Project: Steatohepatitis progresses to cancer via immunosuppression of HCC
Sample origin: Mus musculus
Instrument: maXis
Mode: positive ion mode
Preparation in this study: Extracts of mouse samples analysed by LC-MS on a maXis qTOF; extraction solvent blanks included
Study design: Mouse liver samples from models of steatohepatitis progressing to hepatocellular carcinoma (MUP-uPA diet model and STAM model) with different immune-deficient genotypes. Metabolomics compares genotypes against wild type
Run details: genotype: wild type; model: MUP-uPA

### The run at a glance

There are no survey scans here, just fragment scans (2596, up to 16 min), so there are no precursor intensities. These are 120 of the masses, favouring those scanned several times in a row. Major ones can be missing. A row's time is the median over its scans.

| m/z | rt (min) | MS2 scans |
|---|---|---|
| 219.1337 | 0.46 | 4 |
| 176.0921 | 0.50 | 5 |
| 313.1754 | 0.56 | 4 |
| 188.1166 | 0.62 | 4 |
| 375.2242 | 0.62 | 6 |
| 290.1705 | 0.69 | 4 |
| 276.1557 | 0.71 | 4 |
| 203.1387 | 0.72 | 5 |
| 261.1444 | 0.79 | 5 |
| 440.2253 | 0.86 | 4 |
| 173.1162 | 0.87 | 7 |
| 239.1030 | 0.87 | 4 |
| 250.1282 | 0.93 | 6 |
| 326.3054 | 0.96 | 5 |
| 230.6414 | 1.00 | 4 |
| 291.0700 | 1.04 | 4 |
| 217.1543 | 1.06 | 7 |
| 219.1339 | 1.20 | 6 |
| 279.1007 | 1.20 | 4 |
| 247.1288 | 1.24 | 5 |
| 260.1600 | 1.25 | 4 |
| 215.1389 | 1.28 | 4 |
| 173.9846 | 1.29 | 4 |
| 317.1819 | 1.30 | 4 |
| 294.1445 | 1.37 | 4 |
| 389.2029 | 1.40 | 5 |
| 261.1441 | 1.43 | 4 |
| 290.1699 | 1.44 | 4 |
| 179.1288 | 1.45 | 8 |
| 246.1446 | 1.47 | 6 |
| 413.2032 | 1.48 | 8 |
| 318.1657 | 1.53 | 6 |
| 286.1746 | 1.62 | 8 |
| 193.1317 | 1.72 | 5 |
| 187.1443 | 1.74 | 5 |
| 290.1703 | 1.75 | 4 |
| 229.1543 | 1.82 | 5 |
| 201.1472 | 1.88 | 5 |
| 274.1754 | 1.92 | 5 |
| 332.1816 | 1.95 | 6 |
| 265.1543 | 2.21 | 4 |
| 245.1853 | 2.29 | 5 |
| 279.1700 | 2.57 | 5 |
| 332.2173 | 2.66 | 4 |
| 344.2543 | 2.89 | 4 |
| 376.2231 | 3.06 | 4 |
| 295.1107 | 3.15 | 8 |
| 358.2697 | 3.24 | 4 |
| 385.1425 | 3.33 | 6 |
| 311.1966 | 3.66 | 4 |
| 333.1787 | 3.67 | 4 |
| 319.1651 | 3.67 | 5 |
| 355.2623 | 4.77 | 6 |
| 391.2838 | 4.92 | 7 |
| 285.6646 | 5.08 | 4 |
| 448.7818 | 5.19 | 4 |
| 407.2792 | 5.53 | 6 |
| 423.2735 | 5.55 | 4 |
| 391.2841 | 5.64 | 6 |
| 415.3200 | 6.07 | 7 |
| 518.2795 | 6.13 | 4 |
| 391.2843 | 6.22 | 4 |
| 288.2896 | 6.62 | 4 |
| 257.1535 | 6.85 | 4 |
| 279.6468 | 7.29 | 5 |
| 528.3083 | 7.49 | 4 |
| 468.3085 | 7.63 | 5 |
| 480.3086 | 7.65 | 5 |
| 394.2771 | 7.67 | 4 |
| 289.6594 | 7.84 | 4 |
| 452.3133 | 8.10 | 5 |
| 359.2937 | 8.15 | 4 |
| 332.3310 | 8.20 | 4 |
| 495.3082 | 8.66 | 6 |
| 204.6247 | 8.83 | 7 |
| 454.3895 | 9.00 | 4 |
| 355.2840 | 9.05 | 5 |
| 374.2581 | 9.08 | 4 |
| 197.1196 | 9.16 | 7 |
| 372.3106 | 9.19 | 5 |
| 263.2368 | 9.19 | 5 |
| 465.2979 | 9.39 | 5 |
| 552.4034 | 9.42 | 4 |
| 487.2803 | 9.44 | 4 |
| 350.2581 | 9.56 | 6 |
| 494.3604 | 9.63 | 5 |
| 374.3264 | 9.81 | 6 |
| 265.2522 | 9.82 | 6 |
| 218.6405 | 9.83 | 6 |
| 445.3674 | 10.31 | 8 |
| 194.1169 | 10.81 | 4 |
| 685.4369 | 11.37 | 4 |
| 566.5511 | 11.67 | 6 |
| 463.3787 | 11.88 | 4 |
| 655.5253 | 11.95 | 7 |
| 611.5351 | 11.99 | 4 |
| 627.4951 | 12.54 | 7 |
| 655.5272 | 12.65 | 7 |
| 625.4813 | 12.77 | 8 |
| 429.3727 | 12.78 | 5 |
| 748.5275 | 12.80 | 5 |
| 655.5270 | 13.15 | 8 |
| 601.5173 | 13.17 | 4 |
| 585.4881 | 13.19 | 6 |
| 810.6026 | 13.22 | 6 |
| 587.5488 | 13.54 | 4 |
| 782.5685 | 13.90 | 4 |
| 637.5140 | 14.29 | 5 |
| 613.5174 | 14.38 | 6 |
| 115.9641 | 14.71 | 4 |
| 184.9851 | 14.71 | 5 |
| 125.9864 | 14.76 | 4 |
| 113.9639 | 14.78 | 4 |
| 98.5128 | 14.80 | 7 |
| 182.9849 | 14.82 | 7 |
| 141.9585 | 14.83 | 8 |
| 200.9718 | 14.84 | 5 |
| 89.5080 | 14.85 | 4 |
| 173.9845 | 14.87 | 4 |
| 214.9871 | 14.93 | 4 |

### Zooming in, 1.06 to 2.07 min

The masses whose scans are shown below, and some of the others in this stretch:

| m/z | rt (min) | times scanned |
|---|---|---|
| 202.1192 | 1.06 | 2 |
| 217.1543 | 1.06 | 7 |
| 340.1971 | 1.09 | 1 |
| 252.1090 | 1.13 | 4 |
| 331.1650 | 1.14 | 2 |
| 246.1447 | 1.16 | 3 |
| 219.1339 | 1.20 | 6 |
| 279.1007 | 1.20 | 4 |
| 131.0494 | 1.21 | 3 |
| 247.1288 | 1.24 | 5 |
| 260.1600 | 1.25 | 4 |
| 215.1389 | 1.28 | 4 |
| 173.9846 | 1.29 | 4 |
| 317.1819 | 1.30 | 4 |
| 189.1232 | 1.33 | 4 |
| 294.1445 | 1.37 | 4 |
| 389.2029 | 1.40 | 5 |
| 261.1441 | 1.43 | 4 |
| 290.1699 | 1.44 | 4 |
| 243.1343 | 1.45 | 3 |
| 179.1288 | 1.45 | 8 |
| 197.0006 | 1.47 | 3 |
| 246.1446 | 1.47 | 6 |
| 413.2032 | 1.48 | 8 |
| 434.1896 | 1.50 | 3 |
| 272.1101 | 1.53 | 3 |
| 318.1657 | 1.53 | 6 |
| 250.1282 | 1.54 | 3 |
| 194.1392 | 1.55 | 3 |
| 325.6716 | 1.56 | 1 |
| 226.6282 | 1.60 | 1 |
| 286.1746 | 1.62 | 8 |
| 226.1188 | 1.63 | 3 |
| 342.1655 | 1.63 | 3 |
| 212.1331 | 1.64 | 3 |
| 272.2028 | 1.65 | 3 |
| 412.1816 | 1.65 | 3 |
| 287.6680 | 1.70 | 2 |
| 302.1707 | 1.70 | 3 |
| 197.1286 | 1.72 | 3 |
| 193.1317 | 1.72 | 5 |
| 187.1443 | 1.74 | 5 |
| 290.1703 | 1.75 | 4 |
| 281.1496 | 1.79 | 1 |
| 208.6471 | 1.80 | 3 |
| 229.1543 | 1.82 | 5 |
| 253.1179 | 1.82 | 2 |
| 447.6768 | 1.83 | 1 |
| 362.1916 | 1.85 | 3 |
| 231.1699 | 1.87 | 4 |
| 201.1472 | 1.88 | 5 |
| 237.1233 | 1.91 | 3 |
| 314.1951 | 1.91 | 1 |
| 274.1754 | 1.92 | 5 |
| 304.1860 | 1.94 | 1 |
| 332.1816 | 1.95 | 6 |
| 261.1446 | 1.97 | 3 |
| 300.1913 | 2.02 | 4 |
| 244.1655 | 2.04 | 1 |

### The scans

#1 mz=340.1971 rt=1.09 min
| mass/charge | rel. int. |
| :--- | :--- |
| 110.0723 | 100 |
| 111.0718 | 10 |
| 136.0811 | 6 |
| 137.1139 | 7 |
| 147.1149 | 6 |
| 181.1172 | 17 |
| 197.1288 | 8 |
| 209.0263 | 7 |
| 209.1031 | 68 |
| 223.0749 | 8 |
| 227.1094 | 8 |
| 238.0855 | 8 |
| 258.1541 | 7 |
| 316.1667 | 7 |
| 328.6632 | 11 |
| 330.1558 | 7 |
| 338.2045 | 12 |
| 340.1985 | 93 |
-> Ion C15H26N5O4+, likely [M+H]+ of C15H25N5O4; structure open. Confidence 0.79.
Structure candidates for C15H25N5O4 [M+H]+, most likely first:
  CCC(C)C(NC(=O)C(C)NC(=O)C(N)Cc1cnc[nH]1)C(=O)O (0.15)
  CC(C)CC(N)C(=O)NC(C)C(=O)NC(Cc1cnc[nH]1)C(=O)O (0.05)
  CC(C)CC(NC(=O)C(C)NC(=O)C(N)Cc1cnc[nH]1)C(=O)O (0.05)
  CCC(C)C(NC(=O)C(Cc1cnc[nH]1)NC(=O)C(C)N)C(=O)O (0.04)
  something else (0.71)
Annotated peaks:
  m/z 110.0723 C5H8N3+
  m/z 197.1288 C10H17N2O2+ loss of C5H9N3O2
  m/z 209.1031 C9H13N4O2+ loss of C6H13NO2
  m/z 340.1985 C15H26N5O4+ precursor

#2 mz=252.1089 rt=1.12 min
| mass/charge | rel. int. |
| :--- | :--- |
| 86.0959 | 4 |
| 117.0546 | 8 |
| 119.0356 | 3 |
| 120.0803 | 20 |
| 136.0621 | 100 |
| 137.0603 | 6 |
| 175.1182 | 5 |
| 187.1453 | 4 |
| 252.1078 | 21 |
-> Ion C10H14N5O3+, likely [M+H]+ of C10H13N5O3; structure open. Confidence 0.96.
Annotated peaks:
  m/z 117.0546 C5H9O3+ loss of C5H5N5
  m/z 120.0803 C8H10N+ loss of C2H4N4O3
  m/z 136.0621 C5H6N5+ loss of C5H8O3
  m/z 252.1078 C10H14N5O3+ precursor

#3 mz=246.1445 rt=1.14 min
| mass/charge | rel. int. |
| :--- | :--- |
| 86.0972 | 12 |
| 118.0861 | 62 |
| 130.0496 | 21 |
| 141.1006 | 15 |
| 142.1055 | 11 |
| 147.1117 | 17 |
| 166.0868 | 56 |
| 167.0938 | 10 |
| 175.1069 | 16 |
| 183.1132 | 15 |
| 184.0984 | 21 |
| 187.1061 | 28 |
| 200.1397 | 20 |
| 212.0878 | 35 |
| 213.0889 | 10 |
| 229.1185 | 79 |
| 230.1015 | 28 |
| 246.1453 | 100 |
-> Ion C10H20N3O4+, likely [M+H]+ of C10H19N3O4; structure open. Confidence 0.94. Likely class: Carboxylic acids and derivatives.
Structure candidates for C10H19N3O4 [M+H]+, most likely first:
  Asparaginyl-Isoleucine, CCC(C)C(NC(=O)C(N)CC(N)=O)C(=O)O (0.11)
  Asn-Leu, CC(C)CC(NC(=O)C(N)CC(N)=O)C(=O)O (0.04)
  something else (0.85)
Annotated peaks:
  m/z 86.0972 C5H12N+ loss of C5H8N2O4
  m/z 118.0861 C5H12NO2+ loss of C5H8N2O2
  m/z 130.0496 C5H8NO3+ loss of C5H12N2O
  m/z 166.0868 C9H12NO2+
  m/z 167.0938 C9H13NO2+•
  m/z 183.1132 C9H15N2O2+ loss of CH5NO2
  m/z 200.1397 C9H18N3O2+ loss of CH2O2
  m/z 229.1185 C10H17N2O4+ loss of NH3
  m/z 246.1453 C10H20N3O4+ precursor

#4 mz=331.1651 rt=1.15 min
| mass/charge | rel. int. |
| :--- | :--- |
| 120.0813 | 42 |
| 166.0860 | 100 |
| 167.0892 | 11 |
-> The ion is C18H23N2O4+. Confidence 1.00. Likely class: Carboxylic acids and derivatives.
Annotated peaks:
  m/z 120.0813 C8H10N+
  m/z 166.0860 C9H12NO2+ loss of C9H11NO2

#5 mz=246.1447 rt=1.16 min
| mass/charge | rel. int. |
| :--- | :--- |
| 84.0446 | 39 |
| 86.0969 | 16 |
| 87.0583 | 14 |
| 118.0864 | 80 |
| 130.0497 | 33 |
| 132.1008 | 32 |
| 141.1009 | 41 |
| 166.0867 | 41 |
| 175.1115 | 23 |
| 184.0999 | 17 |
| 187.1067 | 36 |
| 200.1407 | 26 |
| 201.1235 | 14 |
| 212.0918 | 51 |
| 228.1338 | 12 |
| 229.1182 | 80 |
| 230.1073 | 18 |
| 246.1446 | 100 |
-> Ion C10H20N3O4+, likely [M+H]+ of C10H19N3O4; structure open. Confidence 0.97. Likely class: Carboxylic acids and derivatives.
Structure candidates for C10H19N3O4 [M+H]+, most likely first:
  Asparaginyl-Isoleucine, CCC(C)C(NC(=O)C(N)CC(N)=O)C(=O)O (0.11)
  Asn-Leu, CC(C)CC(NC(=O)C(N)CC(N)=O)C(=O)O (0.04)
  something else (0.85)
Annotated peaks:
  m/z 84.0446 C4H6NO+ loss of C6H14N2O3
  m/z 86.0969 C5H12N+ loss of C5H8N2O4
  m/z 118.0864 C5H12NO2+ loss of C5H8N2O2
  m/z 130.0497 C5H8NO3+ loss of C5H12N2O
  m/z 166.0867 C9H12NO2+
  m/z 175.1115 C10H13N3+•
  m/z 201.1235 C9H17N2O3+ loss of CH3NO
  m/z 228.1338 C10H18N3O3+ loss of H2O
  m/z 229.1182 C10H17N2O4+ loss of NH3
  m/z 246.1446 C10H20N3O4+ precursor

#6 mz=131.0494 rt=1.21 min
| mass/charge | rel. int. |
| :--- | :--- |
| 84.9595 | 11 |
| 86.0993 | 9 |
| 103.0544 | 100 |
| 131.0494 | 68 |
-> The ion is C9H7O+. Confidence 1.00.
Annotated peaks:
  m/z 103.0544 C8H7+ loss of CO
  m/z 131.0494 C9H7O+ precursor

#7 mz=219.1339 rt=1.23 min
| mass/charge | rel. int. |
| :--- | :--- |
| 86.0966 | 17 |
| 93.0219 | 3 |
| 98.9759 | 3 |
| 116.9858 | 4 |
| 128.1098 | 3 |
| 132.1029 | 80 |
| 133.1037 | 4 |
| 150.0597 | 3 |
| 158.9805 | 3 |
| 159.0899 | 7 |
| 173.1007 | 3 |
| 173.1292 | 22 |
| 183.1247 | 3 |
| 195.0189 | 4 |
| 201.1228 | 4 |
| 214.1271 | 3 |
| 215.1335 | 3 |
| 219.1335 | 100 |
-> Ion C9H19N2O4+, likely [M+H]+ of C9H18N2O4; structure open. Confidence 0.93. Likely class: Carboxylic acids and derivatives.
Structure candidates for C9H18N2O4 [M+H]+, most likely first:
  Serylleucine, CC(C)CC(NC(=O)C(N)CO)C(=O)O (0.32)
  Ser-Ile, CCC(C)C(NC(=O)C(N)CO)C(=O)O (0.09)
  something else (0.59)
Annotated peaks:
  m/z 86.0966 C5H12N+ loss of C4H7NO4
  m/z 132.1029 C6H14NO2+ loss of C3H5NO2
  m/z 173.1292 C8H17N2O2+ loss of CH2O2
  m/z 201.1228 C9H17N2O3+ loss of H2O
  m/z 219.1335 C9H19N2O4+ precursor

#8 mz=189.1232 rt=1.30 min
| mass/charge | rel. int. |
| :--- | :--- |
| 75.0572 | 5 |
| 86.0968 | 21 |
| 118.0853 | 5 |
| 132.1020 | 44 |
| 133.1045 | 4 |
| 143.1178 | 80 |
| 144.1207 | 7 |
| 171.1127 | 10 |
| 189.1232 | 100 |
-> The ion is C8H17N2O3+. Confidence 1.00. Likely class: Carboxylic acids and derivatives.
Annotated peaks:
  m/z 86.0968 C5H12N+ loss of C3H5NO3
  m/z 132.1020 C6H14NO2+ loss of C2H3NO
  m/z 143.1178 C7H15N2O+ loss of CH2O2
  m/z 171.1127 C8H15N2O2+ loss of H2O
  m/z 189.1232 C8H17N2O3+ precursor

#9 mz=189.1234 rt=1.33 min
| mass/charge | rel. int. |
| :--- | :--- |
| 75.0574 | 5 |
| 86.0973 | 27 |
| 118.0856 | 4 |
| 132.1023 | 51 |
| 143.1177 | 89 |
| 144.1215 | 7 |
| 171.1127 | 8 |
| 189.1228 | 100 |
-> The ion is C8H17N2O3+. Confidence 1.00. Likely class: Carboxylic acids and derivatives.
Annotated peaks:
  m/z 86.0973 C5H12N+ loss of C3H5NO3
  m/z 118.0856 C5H12NO2+ loss of C3H5NO
  m/z 132.1023 C6H14NO2+ loss of C2H3NO
  m/z 143.1177 C7H15N2O+ loss of CH2O2
  m/z 171.1127 C8H15N2O2+ loss of H2O
  m/z 189.1228 C8H17N2O3+ precursor

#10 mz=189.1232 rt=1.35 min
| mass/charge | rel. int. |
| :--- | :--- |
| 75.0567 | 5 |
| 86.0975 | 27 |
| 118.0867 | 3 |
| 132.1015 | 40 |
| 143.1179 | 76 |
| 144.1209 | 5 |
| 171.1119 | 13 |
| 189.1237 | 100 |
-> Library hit: Gly-Leu; C8H16N2O3; [M+H]+; CC(C)CC(NC(=O)CN)C(=O)O. Could also be Gly-Ile (CCC(C)C(N=C(O)CN)C(=O)O). Belongs to Organic acids and derivatives > Carboxylic acids and derivatives.
Annotated peaks:
  m/z 86.0975 C5H12N+ loss of C3H5NO3
  m/z 132.1015 C6H14NO2+ loss of C2H3NO
  m/z 143.1179 C7H15N2O+ loss of CH2O2
  m/z 189.1237 C8H17N2O3+ precursor

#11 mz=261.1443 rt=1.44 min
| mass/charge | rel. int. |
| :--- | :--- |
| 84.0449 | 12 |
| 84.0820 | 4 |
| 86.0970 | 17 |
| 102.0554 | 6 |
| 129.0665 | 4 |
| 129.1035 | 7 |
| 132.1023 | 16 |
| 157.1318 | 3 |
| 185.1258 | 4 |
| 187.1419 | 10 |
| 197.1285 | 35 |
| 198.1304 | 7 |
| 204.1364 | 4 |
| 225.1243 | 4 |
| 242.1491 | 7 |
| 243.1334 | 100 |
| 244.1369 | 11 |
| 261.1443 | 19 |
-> Ion C11H21N2O5+, likely [M+H]+ of C11H20N2O5; structure open. Confidence 0.97. Likely class: Carboxylic acids and derivatives.
Structure candidates for C11H20N2O5 [M+H]+, most likely first:
  Glu-Leu, CC(C)CC(NC(=O)C(N)CCC(=O)O)C(=O)O (0.17)
  glutamylisoleucine, CCC(C)C(NC(=O)C(N)CCC(=O)O)C(=O)O (0.14)
  gamma-Glutamylleucine, CC(C)CC(NC(=O)CCC(N)C(=O)O)C(=O)O (0.05)
  something else (0.64)
Annotated peaks:
  m/z 84.0449 C4H6NO+ loss of C7H15NO4
  m/z 86.0970 C5H12N+ loss of C6H9NO5
  m/z 102.0554 C4H8NO2+ loss of C7H13NO3
  m/z 129.0665 C5H9N2O2+ loss of C6H12O3
  m/z 132.1023 C6H14NO2+ loss of C5H7NO3
  m/z 197.1285 C10H17N2O2+ loss of CH2O2 + H2O
  m/z 225.1243 C11H17N2O3+ loss of 2 H2O
  m/z 243.1334 C11H19N2O4+ loss of H2O
  m/z 261.1443 C11H21N2O5+ precursor

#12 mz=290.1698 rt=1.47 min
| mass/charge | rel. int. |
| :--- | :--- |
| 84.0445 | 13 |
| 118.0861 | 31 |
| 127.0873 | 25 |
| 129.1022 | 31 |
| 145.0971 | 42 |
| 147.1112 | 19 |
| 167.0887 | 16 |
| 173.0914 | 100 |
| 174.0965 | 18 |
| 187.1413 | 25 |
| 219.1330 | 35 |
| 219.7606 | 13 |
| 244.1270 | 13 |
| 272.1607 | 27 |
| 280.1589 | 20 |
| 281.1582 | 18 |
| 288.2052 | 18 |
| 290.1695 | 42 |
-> Best ion formula, uncertain: C12H24N3O5+. A better scan would help confirm this. Confidence 0.84.
Structure candidates for C12H23N3O5 [M+H]+, most likely first:
  Ala-Ser-Ile, CCC(C)C(NC(=O)C(CO)NC(=O)C(C)N)C(=O)O (0.10)
  something else (0.90)
Annotated peaks:
  m/z 84.0445 C4H6NO+
  m/z 118.0861 C5H12NO2+ loss of C7H12N2O3
  m/z 127.0873 C6H11N2O+ loss of C6H13NO4
  m/z 129.1022 C6H13N2O+ loss of C6H11NO4
  m/z 145.0971 C6H13N2O2+ loss of C6H11NO3
  m/z 173.0914 C7H13N2O3+ loss of C5H11NO2
  m/z 272.1607 C12H22N3O4+ loss of H2O
  m/z 290.1695 C12H24N3O5+ precursor

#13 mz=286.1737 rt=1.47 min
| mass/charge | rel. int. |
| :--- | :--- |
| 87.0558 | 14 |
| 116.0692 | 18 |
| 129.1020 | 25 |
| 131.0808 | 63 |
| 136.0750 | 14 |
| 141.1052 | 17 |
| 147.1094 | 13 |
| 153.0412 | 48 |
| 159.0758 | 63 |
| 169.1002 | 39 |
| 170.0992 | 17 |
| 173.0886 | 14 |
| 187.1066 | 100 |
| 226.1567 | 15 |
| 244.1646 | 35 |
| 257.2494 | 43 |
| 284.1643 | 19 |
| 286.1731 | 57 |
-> Mass differences fit C2H2O to 244.1646. Fragments with one fitting formula: 87.0558 C3H7N2O+.

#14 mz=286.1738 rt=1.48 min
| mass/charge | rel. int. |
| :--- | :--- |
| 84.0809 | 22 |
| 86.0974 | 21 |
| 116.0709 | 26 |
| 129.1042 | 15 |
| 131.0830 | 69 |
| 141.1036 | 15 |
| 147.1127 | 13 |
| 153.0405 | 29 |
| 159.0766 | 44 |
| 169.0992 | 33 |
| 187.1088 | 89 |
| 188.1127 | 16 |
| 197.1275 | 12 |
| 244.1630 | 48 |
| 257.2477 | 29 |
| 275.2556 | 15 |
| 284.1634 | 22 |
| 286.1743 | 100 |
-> Mass differences fit C2H2O to 244.1630. Fragments with one fitting formula: 147.1127 C6H15N2O2+, 116.0709 C5H10NO2+, 84.0809 C5H10N+.

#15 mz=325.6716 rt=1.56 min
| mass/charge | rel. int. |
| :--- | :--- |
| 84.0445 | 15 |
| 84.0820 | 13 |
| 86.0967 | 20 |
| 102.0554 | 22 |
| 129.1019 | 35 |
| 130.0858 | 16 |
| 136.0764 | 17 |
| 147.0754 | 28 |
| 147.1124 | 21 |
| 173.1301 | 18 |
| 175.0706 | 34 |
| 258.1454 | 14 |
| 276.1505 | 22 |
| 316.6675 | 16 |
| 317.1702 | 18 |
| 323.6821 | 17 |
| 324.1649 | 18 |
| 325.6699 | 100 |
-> Fragments with one fitting formula: 102.0554 C4H8NO2+, 86.0967 C5H12N+, 84.0445 C4H6NO+.

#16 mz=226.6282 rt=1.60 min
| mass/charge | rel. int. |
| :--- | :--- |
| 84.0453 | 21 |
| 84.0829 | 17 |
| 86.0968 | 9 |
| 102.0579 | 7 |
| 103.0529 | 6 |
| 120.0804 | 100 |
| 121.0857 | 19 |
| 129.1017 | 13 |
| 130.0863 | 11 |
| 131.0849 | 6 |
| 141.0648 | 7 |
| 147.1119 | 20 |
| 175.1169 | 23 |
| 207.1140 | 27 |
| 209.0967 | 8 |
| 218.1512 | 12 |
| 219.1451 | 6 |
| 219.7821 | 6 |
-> Unknown.

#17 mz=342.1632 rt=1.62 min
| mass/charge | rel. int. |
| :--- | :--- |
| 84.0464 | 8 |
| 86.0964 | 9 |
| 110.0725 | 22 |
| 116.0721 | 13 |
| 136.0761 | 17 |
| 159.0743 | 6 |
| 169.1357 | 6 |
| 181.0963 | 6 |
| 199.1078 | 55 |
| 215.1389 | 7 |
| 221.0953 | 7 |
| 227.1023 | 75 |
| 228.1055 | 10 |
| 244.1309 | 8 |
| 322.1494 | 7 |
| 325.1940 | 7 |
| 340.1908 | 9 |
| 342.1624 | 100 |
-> Fragments with one fitting formula: 136.0761 C8H10NO+, 86.0964 C5H12N+.

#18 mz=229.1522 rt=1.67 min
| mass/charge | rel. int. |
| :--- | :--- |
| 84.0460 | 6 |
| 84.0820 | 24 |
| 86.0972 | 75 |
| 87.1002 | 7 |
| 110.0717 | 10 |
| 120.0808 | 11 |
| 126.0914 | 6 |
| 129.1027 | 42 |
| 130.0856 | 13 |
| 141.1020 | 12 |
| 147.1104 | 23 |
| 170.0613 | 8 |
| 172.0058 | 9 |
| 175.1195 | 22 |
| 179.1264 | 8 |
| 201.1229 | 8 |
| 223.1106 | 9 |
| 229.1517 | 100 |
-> Fragments with one fitting formula: 86.0972 C5H12N+.

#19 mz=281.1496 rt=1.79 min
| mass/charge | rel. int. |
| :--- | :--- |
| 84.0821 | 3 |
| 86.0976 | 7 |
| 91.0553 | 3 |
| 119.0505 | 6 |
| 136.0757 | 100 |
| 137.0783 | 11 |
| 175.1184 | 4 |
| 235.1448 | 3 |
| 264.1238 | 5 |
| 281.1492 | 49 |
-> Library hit: Tyrosyl-Valine; C14H20N2O4; [M+H]+; CC(C)C(NC(=O)C(N)Cc1ccc(O)cc1)C(=O)O. (Organic acids and derivatives > Carboxylic acids and derivatives).
Annotated peaks:
  m/z 86.0976 C5H12N+ loss of C9H9NO4
  m/z 91.0553 C7H7+ benzyl/tropylium
  m/z 136.0757 C8H10NO+ tyrosine immonium
  m/z 235.1448 C13H19N2O2+ loss of CH2O2
  m/z 264.1238 C14H18NO4+ loss of NH3
  m/z 281.1492 C14H21N2O4+ precursor

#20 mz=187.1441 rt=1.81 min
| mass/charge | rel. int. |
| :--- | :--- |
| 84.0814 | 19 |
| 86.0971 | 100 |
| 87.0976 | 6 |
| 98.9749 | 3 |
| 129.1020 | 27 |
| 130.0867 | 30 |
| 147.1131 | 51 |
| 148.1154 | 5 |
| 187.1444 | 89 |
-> The ion is C9H19N2O2+. Confidence 0.97.
Annotated peaks:
  m/z 84.0814 C5H10N+ loss of C4H9NO2
  m/z 86.0971 C5H12N+ loss of C4H7NO2
  m/z 129.1020 C6H13N2O+ loss of C3H6O
  m/z 130.0867 C6H12NO2+ loss of C3H7N
  m/z 147.1131 C6H15N2O2+ loss of C3H4
  m/z 187.1444 C9H19N2O2+ precursor

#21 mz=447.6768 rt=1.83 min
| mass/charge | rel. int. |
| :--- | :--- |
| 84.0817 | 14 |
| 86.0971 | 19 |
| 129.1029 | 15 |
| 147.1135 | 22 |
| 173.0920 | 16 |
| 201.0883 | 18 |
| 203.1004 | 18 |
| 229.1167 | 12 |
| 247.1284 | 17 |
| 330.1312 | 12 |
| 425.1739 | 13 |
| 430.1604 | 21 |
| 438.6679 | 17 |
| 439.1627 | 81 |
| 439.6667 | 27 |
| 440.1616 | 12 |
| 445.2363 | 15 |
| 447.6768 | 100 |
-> Fragments with one fitting formula: 173.0920 C7H13N2O3+, 147.1135 C6H15N2O2+, 129.1029 C6H13N2O+, 86.0971 C5H12N+.

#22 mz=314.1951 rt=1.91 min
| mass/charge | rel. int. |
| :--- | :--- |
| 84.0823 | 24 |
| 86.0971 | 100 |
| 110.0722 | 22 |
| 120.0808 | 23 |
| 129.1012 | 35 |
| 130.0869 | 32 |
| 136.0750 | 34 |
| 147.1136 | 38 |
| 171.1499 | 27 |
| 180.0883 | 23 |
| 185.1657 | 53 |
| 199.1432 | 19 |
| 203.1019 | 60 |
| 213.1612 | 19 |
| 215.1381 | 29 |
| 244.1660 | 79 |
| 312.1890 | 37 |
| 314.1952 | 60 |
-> Fragments with one fitting formula: 171.1499 C9H19N2O+, 130.0869 C6H12NO2+, 120.0808 C8H10N+, 86.0971 C5H12N+.

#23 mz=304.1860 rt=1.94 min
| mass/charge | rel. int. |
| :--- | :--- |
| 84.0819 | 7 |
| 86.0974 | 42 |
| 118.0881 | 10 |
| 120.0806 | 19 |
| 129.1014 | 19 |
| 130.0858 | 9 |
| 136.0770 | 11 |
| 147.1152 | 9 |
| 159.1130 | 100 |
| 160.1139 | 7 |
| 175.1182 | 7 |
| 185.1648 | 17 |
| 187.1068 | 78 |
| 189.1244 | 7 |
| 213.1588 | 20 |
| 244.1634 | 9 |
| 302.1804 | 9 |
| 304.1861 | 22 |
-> The ion is C13H26N3O5+. Another ion of the same compound would help confirm this. Confidence 0.96.
Annotated peaks:
  m/z 84.0819 C5H10N+
  m/z 86.0974 C5H12N+
  m/z 120.0806 C8H10N+
  m/z 130.0858 C6H12NO2+ loss of C7H14N2O3
  m/z 159.1130 C7H15N2O2+ loss of C6H11NO3
  m/z 185.1648 C10H21N2O+ loss of C3H5NO4
  m/z 189.1244 C8H17N2O3+ loss of C5H9NO2

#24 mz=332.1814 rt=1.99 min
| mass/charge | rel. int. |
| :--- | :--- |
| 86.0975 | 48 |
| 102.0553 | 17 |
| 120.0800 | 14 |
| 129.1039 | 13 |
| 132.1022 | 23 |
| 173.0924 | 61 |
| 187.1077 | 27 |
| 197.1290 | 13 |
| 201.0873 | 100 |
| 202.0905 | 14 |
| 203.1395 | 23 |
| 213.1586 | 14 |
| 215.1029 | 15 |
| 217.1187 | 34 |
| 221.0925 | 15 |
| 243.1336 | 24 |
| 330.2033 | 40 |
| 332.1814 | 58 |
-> Ion C14H26N3O6+, likely [M+H]+ of C14H25N3O6; structure open. Confidence 0.98.
Structure candidates for C14H25N3O6 [M+H]+, most likely first:
  Glu-Ala-Leu, CC(C)CC(NC(=O)C(C)NC(=O)C(N)CCC(=O)O)C(=O)O (0.07)
  Glu-Ala-Ile, CCC(C)C(NC(=O)C(C)NC(=O)C(N)CCC(=O)O)C(=O)O (0.04)
  something else (0.89)
Annotated peaks:
  m/z 86.0975 C5H12N+
  m/z 102.0553 C4H8NO2+
  m/z 120.0800 C8H10N+
  m/z 132.1022 C6H14NO2+
  m/z 173.0924 C7H13N2O3+ loss of C7H13NO3
  m/z 187.1077 C8H15N2O3+ loss of C6H11NO3
  m/z 197.1290 C10H17N2O2+ loss of C4H9NO4
  m/z 201.0873 C8H13N2O4+ loss of C6H13NO2
  m/z 203.1395 C9H19N2O3+ loss of C5H7NO3
  m/z 215.1029 C9H15N2O4+ loss of C5H11NO2
  m/z 217.1187 C9H17N2O4+ loss of C5H9NO2
  m/z 221.0925 C11H13N2O3+
  m/z 243.1336 C11H19N2O4+ loss of C3H7NO2
  m/z 332.1814 C14H26N3O6+ precursor

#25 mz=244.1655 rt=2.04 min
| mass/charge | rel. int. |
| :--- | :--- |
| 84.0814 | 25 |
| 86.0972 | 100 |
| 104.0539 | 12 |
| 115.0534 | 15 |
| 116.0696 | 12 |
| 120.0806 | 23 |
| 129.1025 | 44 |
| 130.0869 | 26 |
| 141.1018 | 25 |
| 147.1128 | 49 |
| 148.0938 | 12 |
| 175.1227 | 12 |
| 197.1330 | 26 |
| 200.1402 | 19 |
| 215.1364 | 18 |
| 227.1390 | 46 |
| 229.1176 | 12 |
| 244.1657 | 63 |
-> The ion is C11H22N3O3+. Confidence 0.99. Likely class: Carboxylic acids and derivatives.
Annotated peaks:
  m/z 84.0814 C5H10N+ loss of C6H12N2O3
  m/z 86.0972 C5H12N+ loss of C6H10N2O3
  m/z 120.0806 C8H10N+
  m/z 129.1025 C6H13N2O+ loss of C5H9NO2
  m/z 130.0869 C6H12NO2+ loss of C5H10N2O
  m/z 141.1018 C7H13N2O+ loss of C4H9NO2
  m/z 147.1128 C6H15N2O2+ loss of C5H7NO
  m/z 200.1402 C9H18N3O2+ loss of C2H4O
  m/z 227.1390 C11H19N2O3+ loss of NH3
  m/z 244.1657 C11H22N3O3+ precursor

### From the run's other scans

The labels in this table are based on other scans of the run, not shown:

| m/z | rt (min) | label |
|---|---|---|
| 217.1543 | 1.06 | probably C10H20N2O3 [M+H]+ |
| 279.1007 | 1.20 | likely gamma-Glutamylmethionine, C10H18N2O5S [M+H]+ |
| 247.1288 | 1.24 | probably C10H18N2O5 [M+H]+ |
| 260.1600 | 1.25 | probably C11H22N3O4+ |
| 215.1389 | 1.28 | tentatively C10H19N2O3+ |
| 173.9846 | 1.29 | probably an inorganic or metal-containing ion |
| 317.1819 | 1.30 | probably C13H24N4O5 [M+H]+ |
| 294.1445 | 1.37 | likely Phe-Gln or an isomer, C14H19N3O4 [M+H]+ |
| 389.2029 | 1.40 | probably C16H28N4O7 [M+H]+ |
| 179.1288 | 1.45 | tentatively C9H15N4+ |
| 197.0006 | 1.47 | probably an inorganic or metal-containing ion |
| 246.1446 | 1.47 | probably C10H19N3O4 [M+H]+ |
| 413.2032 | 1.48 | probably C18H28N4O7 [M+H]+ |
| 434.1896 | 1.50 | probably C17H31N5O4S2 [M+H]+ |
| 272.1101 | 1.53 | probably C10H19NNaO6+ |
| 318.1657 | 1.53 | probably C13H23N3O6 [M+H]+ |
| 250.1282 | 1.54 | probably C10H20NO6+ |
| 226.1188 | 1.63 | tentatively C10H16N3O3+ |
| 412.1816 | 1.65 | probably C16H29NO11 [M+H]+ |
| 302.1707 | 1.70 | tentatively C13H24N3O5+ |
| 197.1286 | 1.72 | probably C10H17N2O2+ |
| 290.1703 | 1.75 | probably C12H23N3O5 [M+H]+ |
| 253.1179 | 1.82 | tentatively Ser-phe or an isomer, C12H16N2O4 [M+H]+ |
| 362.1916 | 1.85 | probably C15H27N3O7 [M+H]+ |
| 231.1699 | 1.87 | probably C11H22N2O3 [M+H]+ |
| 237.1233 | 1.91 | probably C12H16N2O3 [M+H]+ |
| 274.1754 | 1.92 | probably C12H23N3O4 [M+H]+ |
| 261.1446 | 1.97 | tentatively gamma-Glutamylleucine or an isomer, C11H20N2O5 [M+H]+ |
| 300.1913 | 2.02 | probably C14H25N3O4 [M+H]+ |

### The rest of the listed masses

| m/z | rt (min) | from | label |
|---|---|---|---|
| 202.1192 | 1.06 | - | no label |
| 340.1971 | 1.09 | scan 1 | probably C15H25N5O4 [M+H]+ |
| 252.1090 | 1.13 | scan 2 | probably C10H13N5O3 [M+H]+ |
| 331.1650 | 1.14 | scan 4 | C18H23N2O4+ |
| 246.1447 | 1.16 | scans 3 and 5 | probably C10H19N3O4 [M+H]+ |
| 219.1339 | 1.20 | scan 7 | probably C9H18N2O4 [M+H]+ |
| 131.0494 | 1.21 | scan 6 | C9H7O+ |
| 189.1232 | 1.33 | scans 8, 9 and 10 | putatively Gly-Leu or an isomer, C8H16N2O3 [M+H]+ |
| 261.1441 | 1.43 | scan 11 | probably C11H20N2O5 [M+H]+ |
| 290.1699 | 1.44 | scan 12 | tentatively C12H24N3O5+ |
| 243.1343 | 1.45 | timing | probably [M+H-H2O]+ of the molecule that gives 261.1441 (C11H20N2O5) |
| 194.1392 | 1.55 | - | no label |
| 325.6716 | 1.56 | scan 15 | no label |
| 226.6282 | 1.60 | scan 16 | no label |
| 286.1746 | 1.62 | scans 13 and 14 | no label |
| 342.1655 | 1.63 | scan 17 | no label |
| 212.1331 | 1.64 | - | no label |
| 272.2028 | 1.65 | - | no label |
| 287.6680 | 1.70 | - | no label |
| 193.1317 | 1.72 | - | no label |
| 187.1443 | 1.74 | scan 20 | C9H19N2O2+ |
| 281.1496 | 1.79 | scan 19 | putatively Tyrosyl-Valine, C14H20N2O4 [M+H]+ |
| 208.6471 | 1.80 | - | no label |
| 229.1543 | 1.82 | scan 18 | no label |
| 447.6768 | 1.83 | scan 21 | no label |
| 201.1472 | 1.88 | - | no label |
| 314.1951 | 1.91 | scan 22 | no label |
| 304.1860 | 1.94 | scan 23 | probably C13H26N3O5+ |
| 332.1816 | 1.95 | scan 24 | probably C14H25N3O6 [M+H]+ |
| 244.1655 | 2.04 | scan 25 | C11H22N3O3+ |

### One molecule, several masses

- At 1.43 min, 2 masses probably come from one molecule, C11H20N2O5: 261.1441 [M+H]+ and 243.1343 [M+H-H2O]+.